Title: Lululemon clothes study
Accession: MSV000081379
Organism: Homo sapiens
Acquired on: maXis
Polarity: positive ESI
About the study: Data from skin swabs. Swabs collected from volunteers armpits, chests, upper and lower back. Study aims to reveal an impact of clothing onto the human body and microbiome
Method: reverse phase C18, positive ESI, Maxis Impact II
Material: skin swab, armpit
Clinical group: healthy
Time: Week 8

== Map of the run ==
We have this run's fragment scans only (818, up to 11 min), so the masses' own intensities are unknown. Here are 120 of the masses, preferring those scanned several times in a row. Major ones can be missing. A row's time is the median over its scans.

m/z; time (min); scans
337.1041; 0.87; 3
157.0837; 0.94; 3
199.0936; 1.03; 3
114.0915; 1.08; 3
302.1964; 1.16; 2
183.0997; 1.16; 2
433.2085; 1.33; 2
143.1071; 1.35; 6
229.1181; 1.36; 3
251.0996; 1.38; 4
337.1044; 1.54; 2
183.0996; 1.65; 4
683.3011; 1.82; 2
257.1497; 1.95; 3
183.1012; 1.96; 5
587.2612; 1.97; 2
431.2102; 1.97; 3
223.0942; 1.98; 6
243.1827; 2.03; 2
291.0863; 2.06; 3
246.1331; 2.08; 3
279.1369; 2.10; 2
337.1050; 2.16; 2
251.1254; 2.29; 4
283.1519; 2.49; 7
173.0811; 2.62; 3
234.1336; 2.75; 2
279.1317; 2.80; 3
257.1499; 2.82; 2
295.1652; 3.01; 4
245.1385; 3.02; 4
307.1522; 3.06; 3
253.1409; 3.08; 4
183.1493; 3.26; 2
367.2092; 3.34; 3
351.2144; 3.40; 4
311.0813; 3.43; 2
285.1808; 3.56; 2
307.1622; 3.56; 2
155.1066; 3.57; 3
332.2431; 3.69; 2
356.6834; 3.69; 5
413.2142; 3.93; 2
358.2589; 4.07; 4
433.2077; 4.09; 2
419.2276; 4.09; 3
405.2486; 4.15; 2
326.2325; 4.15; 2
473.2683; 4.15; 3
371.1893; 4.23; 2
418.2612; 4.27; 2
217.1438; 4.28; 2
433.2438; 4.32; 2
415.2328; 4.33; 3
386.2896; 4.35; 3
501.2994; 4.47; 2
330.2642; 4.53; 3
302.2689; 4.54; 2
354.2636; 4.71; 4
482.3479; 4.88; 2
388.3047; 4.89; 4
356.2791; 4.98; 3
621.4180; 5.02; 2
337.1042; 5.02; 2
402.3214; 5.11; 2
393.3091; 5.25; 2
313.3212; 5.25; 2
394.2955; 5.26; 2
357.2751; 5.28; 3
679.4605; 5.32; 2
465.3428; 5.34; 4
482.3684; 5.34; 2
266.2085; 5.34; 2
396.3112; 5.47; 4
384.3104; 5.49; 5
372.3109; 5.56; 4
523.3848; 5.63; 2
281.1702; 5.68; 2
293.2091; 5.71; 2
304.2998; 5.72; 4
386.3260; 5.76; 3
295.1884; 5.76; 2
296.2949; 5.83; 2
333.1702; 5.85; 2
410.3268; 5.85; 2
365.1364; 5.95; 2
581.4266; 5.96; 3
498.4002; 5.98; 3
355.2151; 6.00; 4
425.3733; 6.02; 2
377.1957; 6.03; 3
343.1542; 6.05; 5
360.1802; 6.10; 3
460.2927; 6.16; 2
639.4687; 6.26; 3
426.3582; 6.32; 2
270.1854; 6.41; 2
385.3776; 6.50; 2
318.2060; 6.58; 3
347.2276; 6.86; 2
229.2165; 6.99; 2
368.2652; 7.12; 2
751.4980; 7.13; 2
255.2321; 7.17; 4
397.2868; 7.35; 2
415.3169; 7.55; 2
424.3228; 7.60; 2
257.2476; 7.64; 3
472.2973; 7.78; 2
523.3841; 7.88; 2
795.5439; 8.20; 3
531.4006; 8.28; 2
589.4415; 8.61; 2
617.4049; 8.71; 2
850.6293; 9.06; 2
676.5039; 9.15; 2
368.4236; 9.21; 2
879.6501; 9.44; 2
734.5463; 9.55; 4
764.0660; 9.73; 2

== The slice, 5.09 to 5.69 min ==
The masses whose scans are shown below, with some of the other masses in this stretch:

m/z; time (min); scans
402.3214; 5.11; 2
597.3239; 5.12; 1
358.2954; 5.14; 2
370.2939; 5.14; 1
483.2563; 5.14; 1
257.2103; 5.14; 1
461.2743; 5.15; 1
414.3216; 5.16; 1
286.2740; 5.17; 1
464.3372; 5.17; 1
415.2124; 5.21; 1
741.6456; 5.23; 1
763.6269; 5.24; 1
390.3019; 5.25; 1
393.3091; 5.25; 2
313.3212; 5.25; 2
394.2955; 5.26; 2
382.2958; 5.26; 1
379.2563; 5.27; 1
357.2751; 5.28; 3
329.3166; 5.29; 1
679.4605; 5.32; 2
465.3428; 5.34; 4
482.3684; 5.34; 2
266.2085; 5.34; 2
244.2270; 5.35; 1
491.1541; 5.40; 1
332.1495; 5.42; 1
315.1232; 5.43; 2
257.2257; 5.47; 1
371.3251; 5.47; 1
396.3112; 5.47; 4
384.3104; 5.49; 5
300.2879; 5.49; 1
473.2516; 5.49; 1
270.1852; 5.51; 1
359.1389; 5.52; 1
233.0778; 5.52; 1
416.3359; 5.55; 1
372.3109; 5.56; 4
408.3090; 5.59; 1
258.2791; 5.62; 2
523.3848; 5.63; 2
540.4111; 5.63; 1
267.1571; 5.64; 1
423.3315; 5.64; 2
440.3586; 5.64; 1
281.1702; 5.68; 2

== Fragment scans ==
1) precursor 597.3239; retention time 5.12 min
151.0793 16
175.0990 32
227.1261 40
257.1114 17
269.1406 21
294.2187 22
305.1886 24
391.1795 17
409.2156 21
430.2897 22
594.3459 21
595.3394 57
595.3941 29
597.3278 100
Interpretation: The ion is C29H50NaO11+. This ion alone may not settle the call. Estimated probability 0.94.

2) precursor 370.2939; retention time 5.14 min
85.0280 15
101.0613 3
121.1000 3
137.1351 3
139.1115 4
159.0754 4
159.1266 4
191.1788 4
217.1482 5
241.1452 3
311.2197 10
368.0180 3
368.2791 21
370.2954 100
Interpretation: [M+H]+ of CAR 14:1, C21H39NO4 (rule-based lipid annotation).

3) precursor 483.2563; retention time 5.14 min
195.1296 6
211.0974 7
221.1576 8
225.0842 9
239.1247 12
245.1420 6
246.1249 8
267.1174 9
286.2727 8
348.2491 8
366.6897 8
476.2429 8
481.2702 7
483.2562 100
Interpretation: Tentative composition C23H40NaO9+. This ion alone may not settle the call.

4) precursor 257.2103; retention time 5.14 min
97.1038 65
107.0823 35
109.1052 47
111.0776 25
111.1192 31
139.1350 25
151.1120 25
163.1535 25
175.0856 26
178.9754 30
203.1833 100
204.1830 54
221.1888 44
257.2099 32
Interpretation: Tentative composition C15H29O3+. Much of the strong signal is not assigned to this ion.

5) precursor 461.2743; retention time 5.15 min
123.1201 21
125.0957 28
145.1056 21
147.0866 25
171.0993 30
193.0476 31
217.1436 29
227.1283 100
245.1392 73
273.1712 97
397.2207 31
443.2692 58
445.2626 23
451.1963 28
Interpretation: Tentative composition C23H41O9+. A better scan would help confirm this. Estimated probability 0.72.

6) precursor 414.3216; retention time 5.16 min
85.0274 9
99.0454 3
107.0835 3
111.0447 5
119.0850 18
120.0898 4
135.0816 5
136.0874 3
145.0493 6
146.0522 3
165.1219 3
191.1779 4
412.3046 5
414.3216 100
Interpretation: Tentative composition C23H44NO5+. A better scan would help confirm this. Estimated probability 0.84.

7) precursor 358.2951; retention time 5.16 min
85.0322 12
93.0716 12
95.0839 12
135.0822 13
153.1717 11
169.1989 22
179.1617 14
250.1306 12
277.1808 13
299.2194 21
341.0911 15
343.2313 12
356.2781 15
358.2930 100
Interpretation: Tentative composition C20H40NO4+. A better scan would help confirm this.

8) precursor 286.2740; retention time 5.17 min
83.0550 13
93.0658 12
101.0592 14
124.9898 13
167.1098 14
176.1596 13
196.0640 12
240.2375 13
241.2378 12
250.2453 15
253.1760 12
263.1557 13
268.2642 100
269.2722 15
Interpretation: The ion is C17H36NO2+.

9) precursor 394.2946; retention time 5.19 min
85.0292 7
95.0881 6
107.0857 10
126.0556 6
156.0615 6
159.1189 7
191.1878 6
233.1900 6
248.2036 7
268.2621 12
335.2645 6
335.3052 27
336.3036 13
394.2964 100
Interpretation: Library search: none. No confident formula. Low-mass fragments fit 85.0292 C4H5O2+.

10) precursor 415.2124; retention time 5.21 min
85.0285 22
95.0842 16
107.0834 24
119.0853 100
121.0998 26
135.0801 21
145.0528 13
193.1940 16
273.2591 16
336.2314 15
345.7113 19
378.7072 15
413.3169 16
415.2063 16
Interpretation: Ion C24H31O6+, likely [M+H]+ of C24H30O6; structure open. A better scan would help confirm this. Estimated probability 0.75.

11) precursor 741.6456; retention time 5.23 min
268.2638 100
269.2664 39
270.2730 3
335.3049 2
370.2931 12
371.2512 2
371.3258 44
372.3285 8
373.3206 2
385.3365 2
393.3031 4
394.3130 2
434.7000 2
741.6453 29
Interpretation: Tentative composition C42H85N4O6+. Estimated probability 0.81.

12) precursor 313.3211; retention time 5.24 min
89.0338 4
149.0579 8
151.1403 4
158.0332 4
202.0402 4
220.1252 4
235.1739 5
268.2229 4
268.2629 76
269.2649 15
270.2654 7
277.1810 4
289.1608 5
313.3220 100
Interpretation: Ion C19H41N2O+, likely [M+H]+ of C19H40N2O; structure open. Estimated probability 0.72.

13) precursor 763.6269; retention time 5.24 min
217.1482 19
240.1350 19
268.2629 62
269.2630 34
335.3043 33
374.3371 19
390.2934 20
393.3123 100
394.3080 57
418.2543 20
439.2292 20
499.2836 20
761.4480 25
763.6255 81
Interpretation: Tentative composition C42H84N4NaO6+. A better scan would help confirm this. Estimated probability 0.79.

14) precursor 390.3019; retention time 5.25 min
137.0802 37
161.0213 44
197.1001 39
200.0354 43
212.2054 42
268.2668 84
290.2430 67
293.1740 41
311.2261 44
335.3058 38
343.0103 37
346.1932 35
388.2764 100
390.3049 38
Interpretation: Tentative composition C24H40NO3+. A better scan would help confirm this. Much of the strong signal is not assigned to this ion.

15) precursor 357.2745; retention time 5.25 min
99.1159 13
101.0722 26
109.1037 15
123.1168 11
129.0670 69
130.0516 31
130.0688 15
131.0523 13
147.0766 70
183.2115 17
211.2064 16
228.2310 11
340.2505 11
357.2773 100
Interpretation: Ion C19H37N2O4+, likely [M+H]+ of C19H36N2O4; structure open. Estimated probability 0.94. Likely class: Carboxylic acids and derivatives.
Ranked candidates for C19H36N2O4 [M+H]+: 0.10 Gln-C14:0, CCCCCCCCCCCCCC(=O)NC(CCC(N)=O)C(=O)O | 0.90 not listed

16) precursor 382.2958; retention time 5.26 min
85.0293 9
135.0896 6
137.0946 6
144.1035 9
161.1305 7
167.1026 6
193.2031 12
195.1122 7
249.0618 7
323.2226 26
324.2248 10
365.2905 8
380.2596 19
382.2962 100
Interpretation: Tentative composition C22H40NO4+.

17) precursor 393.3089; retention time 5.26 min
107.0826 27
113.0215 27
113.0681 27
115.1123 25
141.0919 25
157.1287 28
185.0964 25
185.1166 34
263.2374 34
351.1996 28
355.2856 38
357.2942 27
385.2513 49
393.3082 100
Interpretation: Tentative composition C21H42N2NaO3+. A better scan would help confirm this.

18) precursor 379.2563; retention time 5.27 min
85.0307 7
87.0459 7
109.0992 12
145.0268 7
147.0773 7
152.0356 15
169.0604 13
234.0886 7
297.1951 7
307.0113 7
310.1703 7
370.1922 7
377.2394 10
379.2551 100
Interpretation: Elutes with scan 15, and the two masses fit one molecule, C19H36N2O4, as [M+H]+ there and [M+Na]+ here. So this ion is probably C19H36N2NaO4+.

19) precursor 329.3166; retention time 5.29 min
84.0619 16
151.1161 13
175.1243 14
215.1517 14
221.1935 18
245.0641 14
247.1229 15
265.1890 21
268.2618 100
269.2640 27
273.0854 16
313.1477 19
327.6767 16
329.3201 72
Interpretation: Tentative composition C19H41N2O2+. A better scan would help confirm this. Much of the strong signal is not assigned to this ion.

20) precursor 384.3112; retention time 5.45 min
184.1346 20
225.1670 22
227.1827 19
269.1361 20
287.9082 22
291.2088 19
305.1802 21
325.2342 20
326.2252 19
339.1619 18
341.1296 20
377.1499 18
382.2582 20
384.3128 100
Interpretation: acylcarnitine; CAR 15:1; C22H41NO4; [M+H]+. Double-bond position and branching are not determined.

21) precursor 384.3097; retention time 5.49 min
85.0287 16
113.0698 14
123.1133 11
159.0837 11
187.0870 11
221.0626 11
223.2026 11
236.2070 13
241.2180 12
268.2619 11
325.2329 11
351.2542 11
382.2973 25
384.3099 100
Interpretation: [M+H]+ of CAR 15:1, C22H41NO4 (rule-based lipid annotation).

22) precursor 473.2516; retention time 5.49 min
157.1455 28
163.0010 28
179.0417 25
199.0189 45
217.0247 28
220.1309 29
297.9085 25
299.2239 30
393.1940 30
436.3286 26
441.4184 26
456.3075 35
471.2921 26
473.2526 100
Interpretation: Tentative composition C25H38NaO7+. A better scan would help confirm this.

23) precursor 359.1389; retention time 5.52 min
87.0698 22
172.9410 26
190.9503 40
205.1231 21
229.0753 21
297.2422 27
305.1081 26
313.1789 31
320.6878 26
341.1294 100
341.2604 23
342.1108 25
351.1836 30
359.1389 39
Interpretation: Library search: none. No confident formula. Precursor loses NH3 to 342.1108, H2O to 341.1294, 3 H2O to 305.1081.

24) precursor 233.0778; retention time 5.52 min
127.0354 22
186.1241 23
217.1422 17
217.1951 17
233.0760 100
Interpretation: Tentative composition C11H14NaO4+. This ion alone may not settle the call.

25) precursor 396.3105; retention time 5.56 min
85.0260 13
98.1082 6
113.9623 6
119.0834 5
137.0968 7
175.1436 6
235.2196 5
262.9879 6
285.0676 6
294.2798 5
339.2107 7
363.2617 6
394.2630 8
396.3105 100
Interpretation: Tentative composition C23H42NO4+. A better scan would help confirm this.

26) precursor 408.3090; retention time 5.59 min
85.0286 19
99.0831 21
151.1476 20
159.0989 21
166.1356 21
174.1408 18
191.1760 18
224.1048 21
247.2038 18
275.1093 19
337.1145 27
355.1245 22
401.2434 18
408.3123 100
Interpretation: Tentative composition C24H42NO4+. A better scan would help confirm this.

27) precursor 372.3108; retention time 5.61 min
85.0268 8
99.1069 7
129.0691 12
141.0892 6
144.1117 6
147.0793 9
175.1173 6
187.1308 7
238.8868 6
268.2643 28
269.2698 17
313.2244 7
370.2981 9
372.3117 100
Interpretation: Tentative composition C21H42NO4+.

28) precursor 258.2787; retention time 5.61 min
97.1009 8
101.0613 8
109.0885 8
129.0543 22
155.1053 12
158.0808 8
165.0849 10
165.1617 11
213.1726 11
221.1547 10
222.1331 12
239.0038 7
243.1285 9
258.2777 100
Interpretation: The ion is C16H36NO+. A better scan would help confirm this.

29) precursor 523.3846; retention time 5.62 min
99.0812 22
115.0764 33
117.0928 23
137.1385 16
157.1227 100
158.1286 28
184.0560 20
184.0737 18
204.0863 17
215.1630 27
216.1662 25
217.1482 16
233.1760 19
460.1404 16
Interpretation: Tentative composition C27H55O9+. Much of the strong signal is not assigned to this ion.

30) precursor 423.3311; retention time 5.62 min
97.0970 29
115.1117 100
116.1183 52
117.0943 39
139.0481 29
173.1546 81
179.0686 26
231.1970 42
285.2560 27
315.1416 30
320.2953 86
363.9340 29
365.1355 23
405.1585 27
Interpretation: Tentative composition C22H47O7+.

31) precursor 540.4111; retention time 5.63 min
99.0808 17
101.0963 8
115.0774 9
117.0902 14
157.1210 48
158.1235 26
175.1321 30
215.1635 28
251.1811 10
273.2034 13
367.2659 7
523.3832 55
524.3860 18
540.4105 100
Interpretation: Ion C27H58NO9+, likely [M+NH4]+ of C27H54O9; structure open. Estimated probability 0.89.
Ranked candidates for C27H54O9 [M+NH4]+: 0.14 C=CCOCC(C)OCC(C)OCC(C)OCC(C)OCC(C)OCC(C)OCC(C)OCC(C)O (in silico) | 0.08 CCC(C)(C)C(=O)OCCCOCCCOCCCOCCCOCCCOCCCOCCCO | 0.06 C=CCOC(C)COC(C)COC(C)COC(C)COC(C)COC(C)COC(C)COC(C)CO (in silico) | 0.72 not listed

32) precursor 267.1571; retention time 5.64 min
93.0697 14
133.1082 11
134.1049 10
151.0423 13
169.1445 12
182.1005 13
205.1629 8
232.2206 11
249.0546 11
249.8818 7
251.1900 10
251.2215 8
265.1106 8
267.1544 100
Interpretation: The ion is C13H24NaO4+. This ion alone may not settle the call.

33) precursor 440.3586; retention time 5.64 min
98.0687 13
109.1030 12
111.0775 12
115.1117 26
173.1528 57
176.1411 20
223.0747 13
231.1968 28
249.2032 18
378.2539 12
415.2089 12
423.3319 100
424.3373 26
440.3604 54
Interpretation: Ion C22H50NO7+, likely [M+NH4]+ of C22H46O7; structure open. A better scan would help confirm this. Estimated probability 0.86.
Ranked candidates for C22H46O7 [M+NH4]+: 0.34 CCCCOCC(C)OCC(C)OCC(C)OCC(C)OCC(C)OCC(C)O | 0.15 CCCCOC(C)COC(C)COC(C)COC(C)COC(C)COC(C)CO | 0.07 CC(C)COC(C)COC(C)COC(C)COC(C)COC(C)COC(C)CO | 0.44 not listed

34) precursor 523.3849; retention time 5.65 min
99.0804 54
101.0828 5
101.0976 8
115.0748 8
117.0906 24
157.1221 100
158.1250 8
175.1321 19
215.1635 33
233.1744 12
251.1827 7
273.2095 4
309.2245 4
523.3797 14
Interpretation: Elutes with scan 31, and together they fit one molecule, C27H54O9, as [M+NH4]+ there and [M+H]+ here. The ion is then C27H55O9+.
Ranked candidates for C27H54O9 [M+H]+: 0.14 C=CCOCC(C)OCC(C)OCC(C)OCC(C)OCC(C)OCC(C)OCC(C)OCC(C)O (in silico) | 0.04 C=CCOC(C)COC(C)COC(C)COC(C)COC(C)COC(C)COC(C)COC(C)CO (in silico) | 0.82 not listed

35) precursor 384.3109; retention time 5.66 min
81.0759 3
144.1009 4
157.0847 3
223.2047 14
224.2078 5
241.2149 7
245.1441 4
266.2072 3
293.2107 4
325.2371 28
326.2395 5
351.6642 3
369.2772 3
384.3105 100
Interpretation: The ion is C22H42NO4+. Estimated probability 0.95. Likely class: Fatty Acyls.

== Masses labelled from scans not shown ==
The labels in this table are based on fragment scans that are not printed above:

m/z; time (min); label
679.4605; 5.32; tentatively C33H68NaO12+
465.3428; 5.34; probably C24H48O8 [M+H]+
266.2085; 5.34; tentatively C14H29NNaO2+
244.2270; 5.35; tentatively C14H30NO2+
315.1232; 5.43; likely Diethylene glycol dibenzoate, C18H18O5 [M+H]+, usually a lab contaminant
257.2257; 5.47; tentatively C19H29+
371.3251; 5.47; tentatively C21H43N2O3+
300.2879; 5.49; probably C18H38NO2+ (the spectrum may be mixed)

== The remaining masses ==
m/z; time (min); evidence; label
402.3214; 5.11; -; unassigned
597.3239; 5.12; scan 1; probably C29H50NaO11+
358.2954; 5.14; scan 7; tentatively C20H40NO4+
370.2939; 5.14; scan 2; CAR 14:1, C21H39NO4 [M+H]+
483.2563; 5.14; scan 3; tentatively C23H40NaO9+
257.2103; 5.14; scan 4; tentatively C15H29O3+ (the spectrum may be mixed)
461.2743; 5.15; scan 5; tentatively C23H41O9+
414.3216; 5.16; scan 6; tentatively C23H44NO5+
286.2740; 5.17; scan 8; probably C17H36NO2+
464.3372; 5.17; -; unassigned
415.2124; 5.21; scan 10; probably C24H30O6 [M+H]+
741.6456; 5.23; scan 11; tentatively C42H85N4O6+
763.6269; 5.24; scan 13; tentatively C42H84N4NaO6+
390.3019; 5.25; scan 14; tentatively C24H40NO3+ (the spectrum may be mixed)
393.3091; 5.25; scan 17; tentatively C21H42N2NaO3+
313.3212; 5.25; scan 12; probably C19H40N2O [M+H]+
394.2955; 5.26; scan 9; unassigned
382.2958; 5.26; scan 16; tentatively C22H40NO4+
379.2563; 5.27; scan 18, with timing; probably [M+Na]+ of the molecule that gives 357.2751 (C19H36N2O4)
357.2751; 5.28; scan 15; probably C19H36N2O4 [M+H]+
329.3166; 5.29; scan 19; tentatively C19H41N2O2+ (the spectrum may be mixed)
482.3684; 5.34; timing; probably [M+NH4]+ of the molecule that gives 465.3428 (C24H48O8)
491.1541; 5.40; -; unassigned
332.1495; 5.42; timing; probably [M+NH4]+ of the molecule that gives 315.1232 (likely Diethylene glycol dibenzoate), usually a lab contaminant
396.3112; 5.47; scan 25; tentatively C23H42NO4+
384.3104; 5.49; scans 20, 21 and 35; CAR 15:1, C22H41NO4 [M+H]+
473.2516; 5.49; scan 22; tentatively C25H38NaO7+
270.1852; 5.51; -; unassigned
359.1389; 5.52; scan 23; unassigned
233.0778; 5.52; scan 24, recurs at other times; tentatively C11H14NaO4+ (perhaps background, or a peak's tail)
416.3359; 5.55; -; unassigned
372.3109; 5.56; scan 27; tentatively C21H42NO4+
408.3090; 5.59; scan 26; tentatively C24H42NO4+
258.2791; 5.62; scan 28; probably C16H36NO+
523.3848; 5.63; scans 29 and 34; probably C27H54O9 [M+H]+
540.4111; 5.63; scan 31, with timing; probably [M+NH4]+ of the molecule that gives 523.3848 (C27H54O9)
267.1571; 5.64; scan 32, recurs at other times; probably C13H24NaO4+ (perhaps background, or a peak's tail)
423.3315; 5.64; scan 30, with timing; probably [M+H]+ of the molecule that gives 440.3586 (C22H46O7)
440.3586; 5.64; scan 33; probably C22H46O7 [M+NH4]+
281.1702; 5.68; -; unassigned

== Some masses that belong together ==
- At 5.28 min, 2 masses probably come from one molecule, C19H36N2O4: 357.2751 [M+H]+ and 379.2563 [M+Na]+.
- At 5.34 min, 2 masses probably come from one molecule, C24H48O8: 465.3428 [M+H]+ and 482.3684 [M+NH4]+.
- At 5.43 min, 2 masses probably come from one molecule, likely Diethylene glycol dibenzoate (C18H18O5), usually a lab contaminant: 315.1232 [M+H]+ and 332.1495 [M+NH4]+.
- At 5.63 min, 2 masses probably come from one molecule, C27H54O9: 523.3848 [M+H]+ and 540.4111 [M+NH4]+.
- At 5.64 min, 2 masses probably come from one molecule, C22H46O7: 440.3586 [M+NH4]+ and 423.3315 [M+H]+.